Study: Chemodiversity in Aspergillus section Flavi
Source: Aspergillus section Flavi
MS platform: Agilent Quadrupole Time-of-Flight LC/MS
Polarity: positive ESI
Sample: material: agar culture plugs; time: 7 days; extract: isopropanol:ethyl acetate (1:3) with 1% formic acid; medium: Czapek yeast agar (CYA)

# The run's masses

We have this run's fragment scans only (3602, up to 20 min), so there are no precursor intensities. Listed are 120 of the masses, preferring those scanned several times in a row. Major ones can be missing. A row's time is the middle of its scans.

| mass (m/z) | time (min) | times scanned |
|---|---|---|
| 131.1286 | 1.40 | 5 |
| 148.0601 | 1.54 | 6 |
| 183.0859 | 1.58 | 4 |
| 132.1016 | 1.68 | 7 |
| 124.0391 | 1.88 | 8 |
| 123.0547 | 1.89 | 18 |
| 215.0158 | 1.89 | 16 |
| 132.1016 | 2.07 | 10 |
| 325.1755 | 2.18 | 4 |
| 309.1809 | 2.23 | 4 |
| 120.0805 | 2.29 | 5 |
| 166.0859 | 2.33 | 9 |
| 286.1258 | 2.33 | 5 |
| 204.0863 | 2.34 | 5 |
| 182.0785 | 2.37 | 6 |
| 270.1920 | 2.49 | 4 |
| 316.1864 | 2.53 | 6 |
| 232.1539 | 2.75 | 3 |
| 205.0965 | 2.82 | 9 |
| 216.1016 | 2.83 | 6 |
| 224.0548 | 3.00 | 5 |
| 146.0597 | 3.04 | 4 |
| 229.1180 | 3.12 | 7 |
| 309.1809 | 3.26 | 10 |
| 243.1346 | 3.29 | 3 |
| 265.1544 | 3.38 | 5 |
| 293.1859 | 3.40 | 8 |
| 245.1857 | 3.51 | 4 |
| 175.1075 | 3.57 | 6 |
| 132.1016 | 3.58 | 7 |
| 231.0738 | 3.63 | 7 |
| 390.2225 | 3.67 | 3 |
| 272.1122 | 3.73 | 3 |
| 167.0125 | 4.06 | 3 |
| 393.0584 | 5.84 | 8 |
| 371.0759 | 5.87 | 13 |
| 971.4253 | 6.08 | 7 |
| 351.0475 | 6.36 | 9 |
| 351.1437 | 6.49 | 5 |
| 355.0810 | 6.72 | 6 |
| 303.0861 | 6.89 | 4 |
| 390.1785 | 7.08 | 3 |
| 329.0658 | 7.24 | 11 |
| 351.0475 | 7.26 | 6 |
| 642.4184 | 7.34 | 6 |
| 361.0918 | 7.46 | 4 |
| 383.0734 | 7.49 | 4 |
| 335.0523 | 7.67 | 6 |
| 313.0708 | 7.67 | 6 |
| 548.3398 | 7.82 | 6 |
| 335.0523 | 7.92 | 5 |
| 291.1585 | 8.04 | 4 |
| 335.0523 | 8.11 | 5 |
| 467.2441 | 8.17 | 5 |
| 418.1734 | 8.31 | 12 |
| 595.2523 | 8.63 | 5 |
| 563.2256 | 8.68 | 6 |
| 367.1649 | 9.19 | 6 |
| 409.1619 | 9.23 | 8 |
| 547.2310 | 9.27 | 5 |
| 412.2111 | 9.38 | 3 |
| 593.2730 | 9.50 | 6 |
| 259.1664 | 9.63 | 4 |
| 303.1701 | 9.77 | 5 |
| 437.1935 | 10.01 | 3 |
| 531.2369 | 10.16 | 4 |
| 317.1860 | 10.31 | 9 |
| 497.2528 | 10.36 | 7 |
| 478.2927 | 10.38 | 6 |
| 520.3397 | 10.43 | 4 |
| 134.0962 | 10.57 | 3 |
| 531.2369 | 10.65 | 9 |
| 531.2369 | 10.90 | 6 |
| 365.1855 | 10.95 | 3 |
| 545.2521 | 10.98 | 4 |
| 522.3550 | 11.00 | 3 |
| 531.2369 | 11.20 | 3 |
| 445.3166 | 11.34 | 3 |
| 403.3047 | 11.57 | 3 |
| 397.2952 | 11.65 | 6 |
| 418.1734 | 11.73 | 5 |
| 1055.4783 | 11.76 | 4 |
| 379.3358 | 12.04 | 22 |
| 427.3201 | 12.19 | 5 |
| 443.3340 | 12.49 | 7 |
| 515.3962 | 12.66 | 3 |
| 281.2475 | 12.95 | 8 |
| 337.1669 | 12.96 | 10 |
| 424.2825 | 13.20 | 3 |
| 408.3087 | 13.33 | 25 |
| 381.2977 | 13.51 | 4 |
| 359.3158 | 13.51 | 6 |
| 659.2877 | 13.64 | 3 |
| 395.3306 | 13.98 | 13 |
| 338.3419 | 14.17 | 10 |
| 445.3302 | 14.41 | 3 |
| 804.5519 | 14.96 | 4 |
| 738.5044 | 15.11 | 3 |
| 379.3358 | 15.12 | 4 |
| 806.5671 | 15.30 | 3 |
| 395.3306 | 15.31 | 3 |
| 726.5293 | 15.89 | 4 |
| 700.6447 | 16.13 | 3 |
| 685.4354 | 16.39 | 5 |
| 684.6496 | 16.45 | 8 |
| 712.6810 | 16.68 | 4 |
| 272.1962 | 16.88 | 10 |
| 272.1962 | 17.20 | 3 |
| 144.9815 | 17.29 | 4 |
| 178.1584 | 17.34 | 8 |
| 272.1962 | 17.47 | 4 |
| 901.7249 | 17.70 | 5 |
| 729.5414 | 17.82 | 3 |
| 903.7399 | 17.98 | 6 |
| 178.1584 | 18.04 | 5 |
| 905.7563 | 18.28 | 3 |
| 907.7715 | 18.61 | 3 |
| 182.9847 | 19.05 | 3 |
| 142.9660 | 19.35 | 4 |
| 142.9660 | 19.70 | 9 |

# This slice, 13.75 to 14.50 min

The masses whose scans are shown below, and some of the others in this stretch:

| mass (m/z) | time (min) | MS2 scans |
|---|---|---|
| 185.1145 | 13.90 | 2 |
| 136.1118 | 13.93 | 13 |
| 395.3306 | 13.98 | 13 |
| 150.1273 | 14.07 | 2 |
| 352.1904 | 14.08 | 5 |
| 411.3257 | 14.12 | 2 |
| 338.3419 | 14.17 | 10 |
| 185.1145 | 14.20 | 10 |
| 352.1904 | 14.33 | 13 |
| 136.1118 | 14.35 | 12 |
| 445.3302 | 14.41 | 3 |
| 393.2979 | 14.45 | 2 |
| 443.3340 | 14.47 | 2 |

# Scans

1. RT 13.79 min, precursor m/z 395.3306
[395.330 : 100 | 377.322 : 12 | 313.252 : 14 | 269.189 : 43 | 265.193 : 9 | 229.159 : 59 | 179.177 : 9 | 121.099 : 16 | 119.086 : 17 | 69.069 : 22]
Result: Best ion formula, uncertain: C28H43O+. Estimated probability 0.80. Likely class: Steroids and steroid derivatives.
Fragment ions: m/z 69.069 C5H9+ | m/z 119.086 C9H11+ | m/z 229.159 C16H21O+ | m/z 265.193 C20H25+ | m/z 269.189 C19H25O+ | m/z 313.252 C22H33O+ (C6H10 lost) | m/z 395.330 C28H43O+ (precursor)
Chance of each structure for C28H42O [M+H]+: 24-methylcholesta-5,7,14,22-tetraen-3beta-ol, CC(C)C(C)C=CC(C)C1CC=C2C3=CC=C4CC(O)CCC4(C)C3CCC21C 0.21 | dehydroergosterol, CC(C)C(C)C=CC(C)C1CCC2C3=CC=C4CC(O)CCC4(C)C3=CCC21C 0.16 | CC(=CCC(C)C)C(C)C1CCC2C3=CC(=O)C45CC4CCC5(C)C3CCC21C 0.06 | none of these 0.57

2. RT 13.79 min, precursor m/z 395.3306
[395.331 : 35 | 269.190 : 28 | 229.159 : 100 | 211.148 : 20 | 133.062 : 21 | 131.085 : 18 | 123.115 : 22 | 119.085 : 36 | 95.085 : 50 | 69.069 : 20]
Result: Best ion formula, uncertain: C28H43O+. Estimated probability 0.80. Likely class: Steroids and steroid derivatives.
Fragment ions: m/z 69.069 C5H9+ | m/z 95.085 C7H11+ | m/z 119.085 C9H11+ | m/z 131.085 C10H11+ | m/z 211.148 C16H19+ | m/z 229.159 C16H21O+ | m/z 269.190 C19H25O+ | m/z 395.331 C28H43O+ (precursor)
Chance of each structure: CC(C)C(C)C=CC(C)C1CCC2C3=C(CCC21C)C1(C)CCC(=O)C=C1CC3 as [M+H]+ 0.14 | CC(C)C(C)C=CC(C)C1CCC2C3=CC=C4CC(=O)CCC4(C)C3CCC21C as [M+H]+ 0.09 | Schleicherastatin 7, CC(C)C(C)CC(O)C(C)C1CCC2C3C(=O)C=C4CC(O)CCC4(C)C3CCC12C as [M+H-2H2O]+ 0.08 | CC(C)C(C)C=CC(C)C1CCC2C3=CC=C4CC(O)C=CC4(C)C3CCC21C as [M+H]+ 0.07 | CC(C)C(C)C=CC(C)C1CCC2C3=C=C=C4CC(O)CCC4(C)C3CCC21C as [M+H]+ 0.04 | none of these 0.58

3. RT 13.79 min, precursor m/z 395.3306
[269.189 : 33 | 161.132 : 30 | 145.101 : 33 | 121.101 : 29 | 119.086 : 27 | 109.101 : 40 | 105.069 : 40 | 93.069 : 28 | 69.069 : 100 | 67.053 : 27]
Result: Best ion formula, uncertain: C28H43O+. A better scan would help confirm this. Estimated probability 0.79.
Fragment ions: m/z 69.069 C5H9+ | m/z 93.069 C7H9+ | m/z 105.069 C8H9+ | m/z 109.101 C8H13+ | m/z 119.086 C9H11+ | m/z 121.101 C9H13+ | m/z 145.101 C11H13+ | m/z 161.132 C12H17+ | m/z 269.189 C19H25O+

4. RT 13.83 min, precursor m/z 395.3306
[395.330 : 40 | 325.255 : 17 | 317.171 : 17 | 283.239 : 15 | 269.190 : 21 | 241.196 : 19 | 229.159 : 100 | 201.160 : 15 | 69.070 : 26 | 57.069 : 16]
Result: Best ion formula, uncertain: C28H43O+. Estimated probability 0.55.
Fragment ions: m/z 57.069 C4H9+ | m/z 69.070 C5H9+ | m/z 229.159 C16H21O+ | m/z 269.190 C19H25O+ | m/z 395.330 C28H43O+ (precursor)
Chance of each structure for C28H42O [M+H]+: CC(C)=CCCC(C)C1CCCC2C3=CCC4=CC(=O)CCC4(C)C3CCC21C 0.16 | CC(=CCC(C)C)C(C)C1CCC2C3=CC(=O)C45CC4CCC5(C)C3CCC21C 0.04 | none of these 0.80

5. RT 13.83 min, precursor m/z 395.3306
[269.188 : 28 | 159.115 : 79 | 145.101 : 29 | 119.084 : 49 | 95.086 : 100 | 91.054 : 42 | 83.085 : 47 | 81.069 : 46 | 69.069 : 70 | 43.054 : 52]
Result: Best ion formula, uncertain: C28H43O+. Estimated probability 0.63.
Fragment ions: m/z 43.054 C3H7+ | m/z 69.069 C5H9+ | m/z 81.069 C6H9+ | m/z 83.085 C6H11+ | m/z 91.054 C7H7+ | m/z 95.086 C7H11+ | m/z 145.101 C11H13+ | m/z 269.188 C19H25O+

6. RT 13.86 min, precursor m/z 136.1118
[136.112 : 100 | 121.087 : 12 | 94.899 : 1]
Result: The ion is C9H14N+. A better scan would help confirm this.

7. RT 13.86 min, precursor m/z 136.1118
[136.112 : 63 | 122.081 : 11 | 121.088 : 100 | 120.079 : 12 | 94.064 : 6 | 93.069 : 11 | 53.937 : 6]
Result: The ion is C9H14N+. A better scan would help confirm this. Estimated probability 0.98.
Fragment ions: m/z 94.064 C6H8N+ (C3H6 lost) | m/z 121.088 C8H11N+• | m/z 136.112 C9H14N+ (precursor)

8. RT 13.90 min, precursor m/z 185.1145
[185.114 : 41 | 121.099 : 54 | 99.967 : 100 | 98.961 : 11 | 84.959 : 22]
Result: Likely inorganic or metal-containing ion. Estimated probability 0.80.

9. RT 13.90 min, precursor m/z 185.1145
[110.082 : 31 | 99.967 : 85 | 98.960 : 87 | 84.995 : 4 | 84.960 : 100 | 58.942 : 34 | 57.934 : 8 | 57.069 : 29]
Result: Likely inorganic or metal-containing ion. Estimated probability 0.80.

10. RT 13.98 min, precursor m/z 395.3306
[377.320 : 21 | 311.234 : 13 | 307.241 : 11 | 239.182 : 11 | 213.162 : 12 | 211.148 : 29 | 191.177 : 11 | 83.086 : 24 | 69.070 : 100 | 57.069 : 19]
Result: C28H43O+; most likely C28H42O as [M+H]+. No structure assigned. Estimated probability 0.72. Likely class: Steroids and steroid derivatives.
Fragment ions: m/z 57.069 C4H9+ | m/z 69.070 C5H9+ | m/z 83.086 C6H11+ | m/z 211.148 C16H19+ | m/z 213.162 C16H21+ | m/z 307.241 C23H31+ (C5H12O lost) | m/z 377.320 C28H41+ (H2O lost)
Chance of each structure: CC(C)C(C)C=CC(C)C1CC=C2C3=C(CCC21C)C1(C)CCC(O)CC1=CC3 as [M+H]+ 0.29 | Cerevisterol, CC(C)C(C)C=CC(C)C1CCC2C3=CC(O)C4(O)CC(O)CCC4(C)C3CCC21C as [M+H-2H2O]+ 0.14 | none of these 0.57

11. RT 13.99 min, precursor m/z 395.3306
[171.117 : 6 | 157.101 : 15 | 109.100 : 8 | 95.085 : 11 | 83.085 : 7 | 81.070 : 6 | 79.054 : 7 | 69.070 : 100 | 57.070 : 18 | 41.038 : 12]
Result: C28H43O+; most likely C28H42O as [M+H]+. No structure assigned. Estimated probability 0.78.
Fragment ions: m/z 41.038 C3H5+ | m/z 57.070 C4H9+ | m/z 69.070 C5H9+ | m/z 79.054 C6H7+ | m/z 81.070 C6H9+ | m/z 83.085 C6H11+ | m/z 95.085 C7H11+ | m/z 109.100 C8H13+ | m/z 157.101 C12H13+ | m/z 171.117 C13H15+

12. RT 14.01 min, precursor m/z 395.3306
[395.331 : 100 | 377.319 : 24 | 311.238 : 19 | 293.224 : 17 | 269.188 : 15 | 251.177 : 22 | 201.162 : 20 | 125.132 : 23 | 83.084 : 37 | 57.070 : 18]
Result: Best ion formula, uncertain: C28H43O+.

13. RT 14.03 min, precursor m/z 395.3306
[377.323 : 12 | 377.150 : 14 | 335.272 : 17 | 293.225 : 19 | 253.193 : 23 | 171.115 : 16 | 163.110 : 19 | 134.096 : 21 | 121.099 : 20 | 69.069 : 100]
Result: Best ion formula, uncertain: C28H43O+. Estimated probability 0.53.
Fragment ions: m/z 69.069 C5H9+ | m/z 163.110 C11H15O+ | m/z 253.193 C19H25+ | m/z 293.225 C22H29+ | m/z 335.272 C25H35+ (C3H8O lost)
Chance of each structure for C28H42O [M+H]+: CC(C)=C(C)C=CC(C)C1CCC2C3=CC=C4CCCC(O)C4(C)C3CCC21C 0.39 | none of these 0.61

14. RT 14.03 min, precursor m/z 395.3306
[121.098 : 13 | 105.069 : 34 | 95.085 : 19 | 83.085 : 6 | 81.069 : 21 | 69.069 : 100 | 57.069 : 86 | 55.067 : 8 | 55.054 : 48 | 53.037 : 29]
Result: The ion is C28H43O+. Estimated probability 0.93. Likely class: Steroids and steroid derivatives. A better scan would help confirm this.
Fragment ions: m/z 55.054 C4H7+ | m/z 57.069 C4H9+ | m/z 69.069 C5H9+ | m/z 81.069 C6H9+ | m/z 83.085 C6H11+ | m/z 95.085 C7H11+ | m/z 105.069 C8H9+

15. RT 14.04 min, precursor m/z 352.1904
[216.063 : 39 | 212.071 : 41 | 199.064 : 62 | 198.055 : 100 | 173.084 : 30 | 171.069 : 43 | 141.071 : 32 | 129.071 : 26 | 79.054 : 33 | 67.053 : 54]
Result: The ion is C22H26NO3+. A better scan would help confirm this.

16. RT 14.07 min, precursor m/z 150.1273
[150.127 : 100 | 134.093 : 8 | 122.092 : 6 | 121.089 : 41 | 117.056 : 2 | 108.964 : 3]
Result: The ion is C10H16N+. A better scan would help confirm this. Estimated probability 0.93.
Fragment ions: m/z 121.089 C8H11N+• | m/z 150.127 C10H16N+ (precursor)

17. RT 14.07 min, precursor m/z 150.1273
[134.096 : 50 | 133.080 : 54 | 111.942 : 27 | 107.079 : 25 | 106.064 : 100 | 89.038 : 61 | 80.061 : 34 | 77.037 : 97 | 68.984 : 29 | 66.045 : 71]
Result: The ion is C10H16N+. Estimated probability 0.95.
Fragment ions: m/z 77.037 C6H5+ (C4H11N lost) | m/z 106.064 C7H8N+ (C3H8 lost) | m/z 134.096 C9H12N+ (CH4 lost)

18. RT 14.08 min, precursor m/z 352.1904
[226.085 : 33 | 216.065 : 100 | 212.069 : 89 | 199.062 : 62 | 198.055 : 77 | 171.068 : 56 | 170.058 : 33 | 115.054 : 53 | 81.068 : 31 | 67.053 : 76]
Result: Best ion formula, uncertain: C22H26NO3+. Estimated probability 0.81.
Fragment ions: m/z 67.053 C5H7+ | m/z 115.054 C9H7+ | m/z 198.055 C12H8NO2+ | m/z 199.062 C12H9NO2+• | m/z 212.069 C13H10NO2+ | m/z 216.065 C12H10NO3+ | m/z 226.085 C14H12NO2+

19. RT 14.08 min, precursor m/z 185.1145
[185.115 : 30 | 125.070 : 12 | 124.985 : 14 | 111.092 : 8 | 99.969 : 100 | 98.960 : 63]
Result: Likely inorganic or metal-containing ion. A better scan would help confirm this. Estimated probability 0.78.

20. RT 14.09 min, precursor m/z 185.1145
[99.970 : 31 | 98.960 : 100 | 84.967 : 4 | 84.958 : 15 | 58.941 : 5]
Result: Likely inorganic or metal-containing ion. Estimated probability 0.80.

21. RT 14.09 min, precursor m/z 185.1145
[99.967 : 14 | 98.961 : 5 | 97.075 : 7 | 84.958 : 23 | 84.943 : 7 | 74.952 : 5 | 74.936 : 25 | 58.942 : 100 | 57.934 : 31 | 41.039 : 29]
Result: Likely inorganic or metal-containing ion. Estimated probability 0.80.

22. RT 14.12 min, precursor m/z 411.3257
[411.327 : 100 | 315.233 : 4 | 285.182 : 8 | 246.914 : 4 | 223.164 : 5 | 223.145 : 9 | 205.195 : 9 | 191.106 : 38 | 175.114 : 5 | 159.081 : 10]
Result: Ranked ion formulas (unconfirmed): C28H43O2+ 0.46.

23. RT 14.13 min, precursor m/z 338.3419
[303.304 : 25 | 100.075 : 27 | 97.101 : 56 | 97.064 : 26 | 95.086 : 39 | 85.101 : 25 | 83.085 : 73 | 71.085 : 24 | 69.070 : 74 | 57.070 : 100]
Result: C22H44NO+; most likely C22H43NO as [M+H]+. No structure assigned. Estimated probability 0.91. Likely class: Fatty Acyls.
Fragment ions: m/z 57.070 C4H9+ | m/z 69.070 C5H9+ | m/z 71.085 C5H11+ | m/z 83.085 C6H11+ | m/z 85.101 C6H13+ | m/z 95.086 C7H11+ | m/z 97.064 C6H9O+ | m/z 97.101 C7H13+ | m/z 100.075 C5H10NO+ | m/z 303.304 C22H39+ (H2O + NH3 lost)

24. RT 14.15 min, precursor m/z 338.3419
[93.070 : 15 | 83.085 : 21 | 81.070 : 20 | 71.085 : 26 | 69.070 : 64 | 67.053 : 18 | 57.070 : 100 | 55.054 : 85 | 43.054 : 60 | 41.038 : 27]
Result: C22H44NO+; most likely C22H43NO as [M+H]+. No structure assigned. Estimated probability 0.92. Likely class: Fatty Acyls.
Fragment ions: m/z 41.038 C3H5+ | m/z 43.054 C3H7+ | m/z 55.054 C4H7+ | m/z 57.070 C4H9+ | m/z 69.070 C5H9+ | m/z 71.085 C5H11+ | m/z 81.070 C6H9+ | m/z 83.085 C6H11+ | m/z 93.070 C7H9+

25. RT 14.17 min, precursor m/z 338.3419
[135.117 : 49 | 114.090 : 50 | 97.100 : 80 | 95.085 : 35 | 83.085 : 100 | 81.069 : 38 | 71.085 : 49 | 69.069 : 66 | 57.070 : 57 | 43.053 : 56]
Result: C22H44NO+; most likely C22H43NO as [M+H]+. No structure assigned. Estimated probability 0.92. Likely class: Fatty Acyls.
Fragment ions: m/z 57.070 C4H9+ | m/z 69.069 C5H9+ | m/z 71.085 C5H11+ | m/z 81.069 C6H9+ | m/z 83.085 C6H11+ | m/z 95.085 C7H11+ | m/z 97.100 C7H13+ | m/z 114.090 C6H12NO+ | m/z 135.117 C10H15+

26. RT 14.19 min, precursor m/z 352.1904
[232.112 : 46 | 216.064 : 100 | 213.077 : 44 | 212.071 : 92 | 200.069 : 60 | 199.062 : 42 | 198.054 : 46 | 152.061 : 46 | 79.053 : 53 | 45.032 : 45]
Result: The ion is C22H26NO3+. A better scan would help confirm this. Estimated probability 0.94.
Fragment ions: m/z 79.053 C6H7+ | m/z 152.061 C12H8+• | m/z 198.054 C12H8NO2+ | m/z 199.062 C12H9NO2+• | m/z 212.071 C13H10NO2+ | m/z 216.064 C12H10NO3+ | m/z 232.112 C17H14N+

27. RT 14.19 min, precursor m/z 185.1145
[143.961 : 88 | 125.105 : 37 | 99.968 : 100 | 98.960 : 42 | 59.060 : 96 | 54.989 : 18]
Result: Likely inorganic or metal-containing ion. A better scan would help confirm this. Estimated probability 0.78.

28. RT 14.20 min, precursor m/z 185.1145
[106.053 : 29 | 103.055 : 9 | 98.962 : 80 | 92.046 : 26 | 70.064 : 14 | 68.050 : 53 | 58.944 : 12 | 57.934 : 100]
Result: Likely inorganic or metal-containing ion. Estimated probability 0.80.

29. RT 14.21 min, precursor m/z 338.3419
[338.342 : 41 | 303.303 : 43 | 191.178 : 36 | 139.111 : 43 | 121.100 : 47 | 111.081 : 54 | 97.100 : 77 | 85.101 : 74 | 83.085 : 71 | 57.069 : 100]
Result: C22H44NO+; most likely C22H43NO as [M+H]+. No structure assigned. Estimated probability 0.89. Likely class: Fatty Acyls.
Fragment ions: m/z 57.069 C4H9+ | m/z 83.085 C6H11+ | m/z 85.101 C6H13+ | m/z 97.100 C7H13+ | m/z 121.100 C9H13+ | m/z 139.111 C9H15O+ | m/z 303.303 C22H39+ (H2O + NH3 lost) | m/z 338.342 C22H44NO+ (precursor)

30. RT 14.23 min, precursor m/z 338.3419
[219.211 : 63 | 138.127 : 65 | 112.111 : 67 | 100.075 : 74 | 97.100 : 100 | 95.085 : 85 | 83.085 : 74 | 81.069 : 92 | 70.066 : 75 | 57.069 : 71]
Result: Tentatively the lipid FA 22:1 amide (C22H43NO, [M+H]+). Estimated probability 0.58.
Fragment ions: m/z 57.069 C4H9+ | m/z 70.066 C4H8N+ | m/z 81.069 C6H9+ | m/z 83.085 C6H11+ | m/z 95.085 C7H11+ | m/z 97.100 C7H13+ | m/z 100.075 C5H10NO+ | m/z 112.111 C7H14N+ | m/z 138.127 C9H16N+

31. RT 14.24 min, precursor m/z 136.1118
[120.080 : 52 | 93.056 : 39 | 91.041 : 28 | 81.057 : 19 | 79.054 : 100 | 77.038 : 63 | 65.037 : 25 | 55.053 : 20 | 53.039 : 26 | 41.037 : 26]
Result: The ion is C9H14N+. A better scan would help confirm this. Estimated probability 0.98.
Fragment ions: m/z 53.039 C4H5+ (C5H9N lost) | m/z 55.053 C4H7+ (C5H7N lost) | m/z 77.038 C6H5+ (C3H9N lost) | m/z 79.054 C6H7+ (C3H7N lost) | m/z 120.080 C8H10N+ (CH4 lost)

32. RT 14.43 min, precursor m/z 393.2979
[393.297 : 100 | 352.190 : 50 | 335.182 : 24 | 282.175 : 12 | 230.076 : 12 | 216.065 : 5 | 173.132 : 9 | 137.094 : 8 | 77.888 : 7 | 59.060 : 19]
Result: Best ion formula, uncertain: C24H41O4+. A better scan would help confirm this. Some main peaks are unassigned, so the spectrum may be mixed.

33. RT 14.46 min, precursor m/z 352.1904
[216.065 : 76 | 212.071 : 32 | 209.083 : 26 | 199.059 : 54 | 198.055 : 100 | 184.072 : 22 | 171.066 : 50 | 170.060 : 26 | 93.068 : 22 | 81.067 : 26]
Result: The ion is C22H26NO3+. A better scan would help confirm this. Estimated probability 0.96.
Fragment ions: m/z 170.060 C11H8NO+ | m/z 198.055 C12H8NO2+ | m/z 209.083 C14H11NO+• | m/z 212.071 C13H10NO2+ | m/z 216.065 C12H10NO3+

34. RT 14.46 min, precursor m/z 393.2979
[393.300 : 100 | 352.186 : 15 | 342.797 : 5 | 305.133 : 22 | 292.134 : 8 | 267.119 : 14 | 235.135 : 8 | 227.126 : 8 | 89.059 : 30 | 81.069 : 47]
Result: Best ion formula, uncertain: C24H41O4+. A better scan would help confirm this. Estimated probability 0.74.
Fragment ions: m/z 81.069 C6H9+ | m/z 227.126 C12H19O4+ | m/z 393.300 C24H41O4+ (precursor)

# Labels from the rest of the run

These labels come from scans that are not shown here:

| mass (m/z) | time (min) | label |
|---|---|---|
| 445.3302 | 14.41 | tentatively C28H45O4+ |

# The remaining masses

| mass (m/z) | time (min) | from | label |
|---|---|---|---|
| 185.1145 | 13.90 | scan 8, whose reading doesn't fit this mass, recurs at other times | unlabelled (perhaps background, or a peak's tail) |
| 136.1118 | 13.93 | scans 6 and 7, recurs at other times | probably C9H14N+ (perhaps background, or a peak's tail) |
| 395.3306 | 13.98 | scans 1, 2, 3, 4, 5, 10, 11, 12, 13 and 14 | probably C28H42O [M+H]+ |
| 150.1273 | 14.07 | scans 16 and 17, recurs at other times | probably C10H16N+ (perhaps background, or a peak's tail) |
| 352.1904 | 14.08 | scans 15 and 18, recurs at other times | probably C22H26NO3+ (perhaps background, or a peak's tail) |
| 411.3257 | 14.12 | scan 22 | unlabelled |
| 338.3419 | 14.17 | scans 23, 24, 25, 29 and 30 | tentatively FA 22:1 amide, C22H43NO [M+H]+, usually a lab contaminant |
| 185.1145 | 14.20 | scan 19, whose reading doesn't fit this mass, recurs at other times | unlabelled (perhaps background, or a peak's tail) |
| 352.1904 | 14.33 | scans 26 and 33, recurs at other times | probably C22H26NO3+ (perhaps background, or a peak's tail) |
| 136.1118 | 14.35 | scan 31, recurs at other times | probably C9H14N+ (perhaps background, or a peak's tail) |
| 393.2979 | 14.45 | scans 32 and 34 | tentatively C24H41O4+ (the spectrum may be mixed) |
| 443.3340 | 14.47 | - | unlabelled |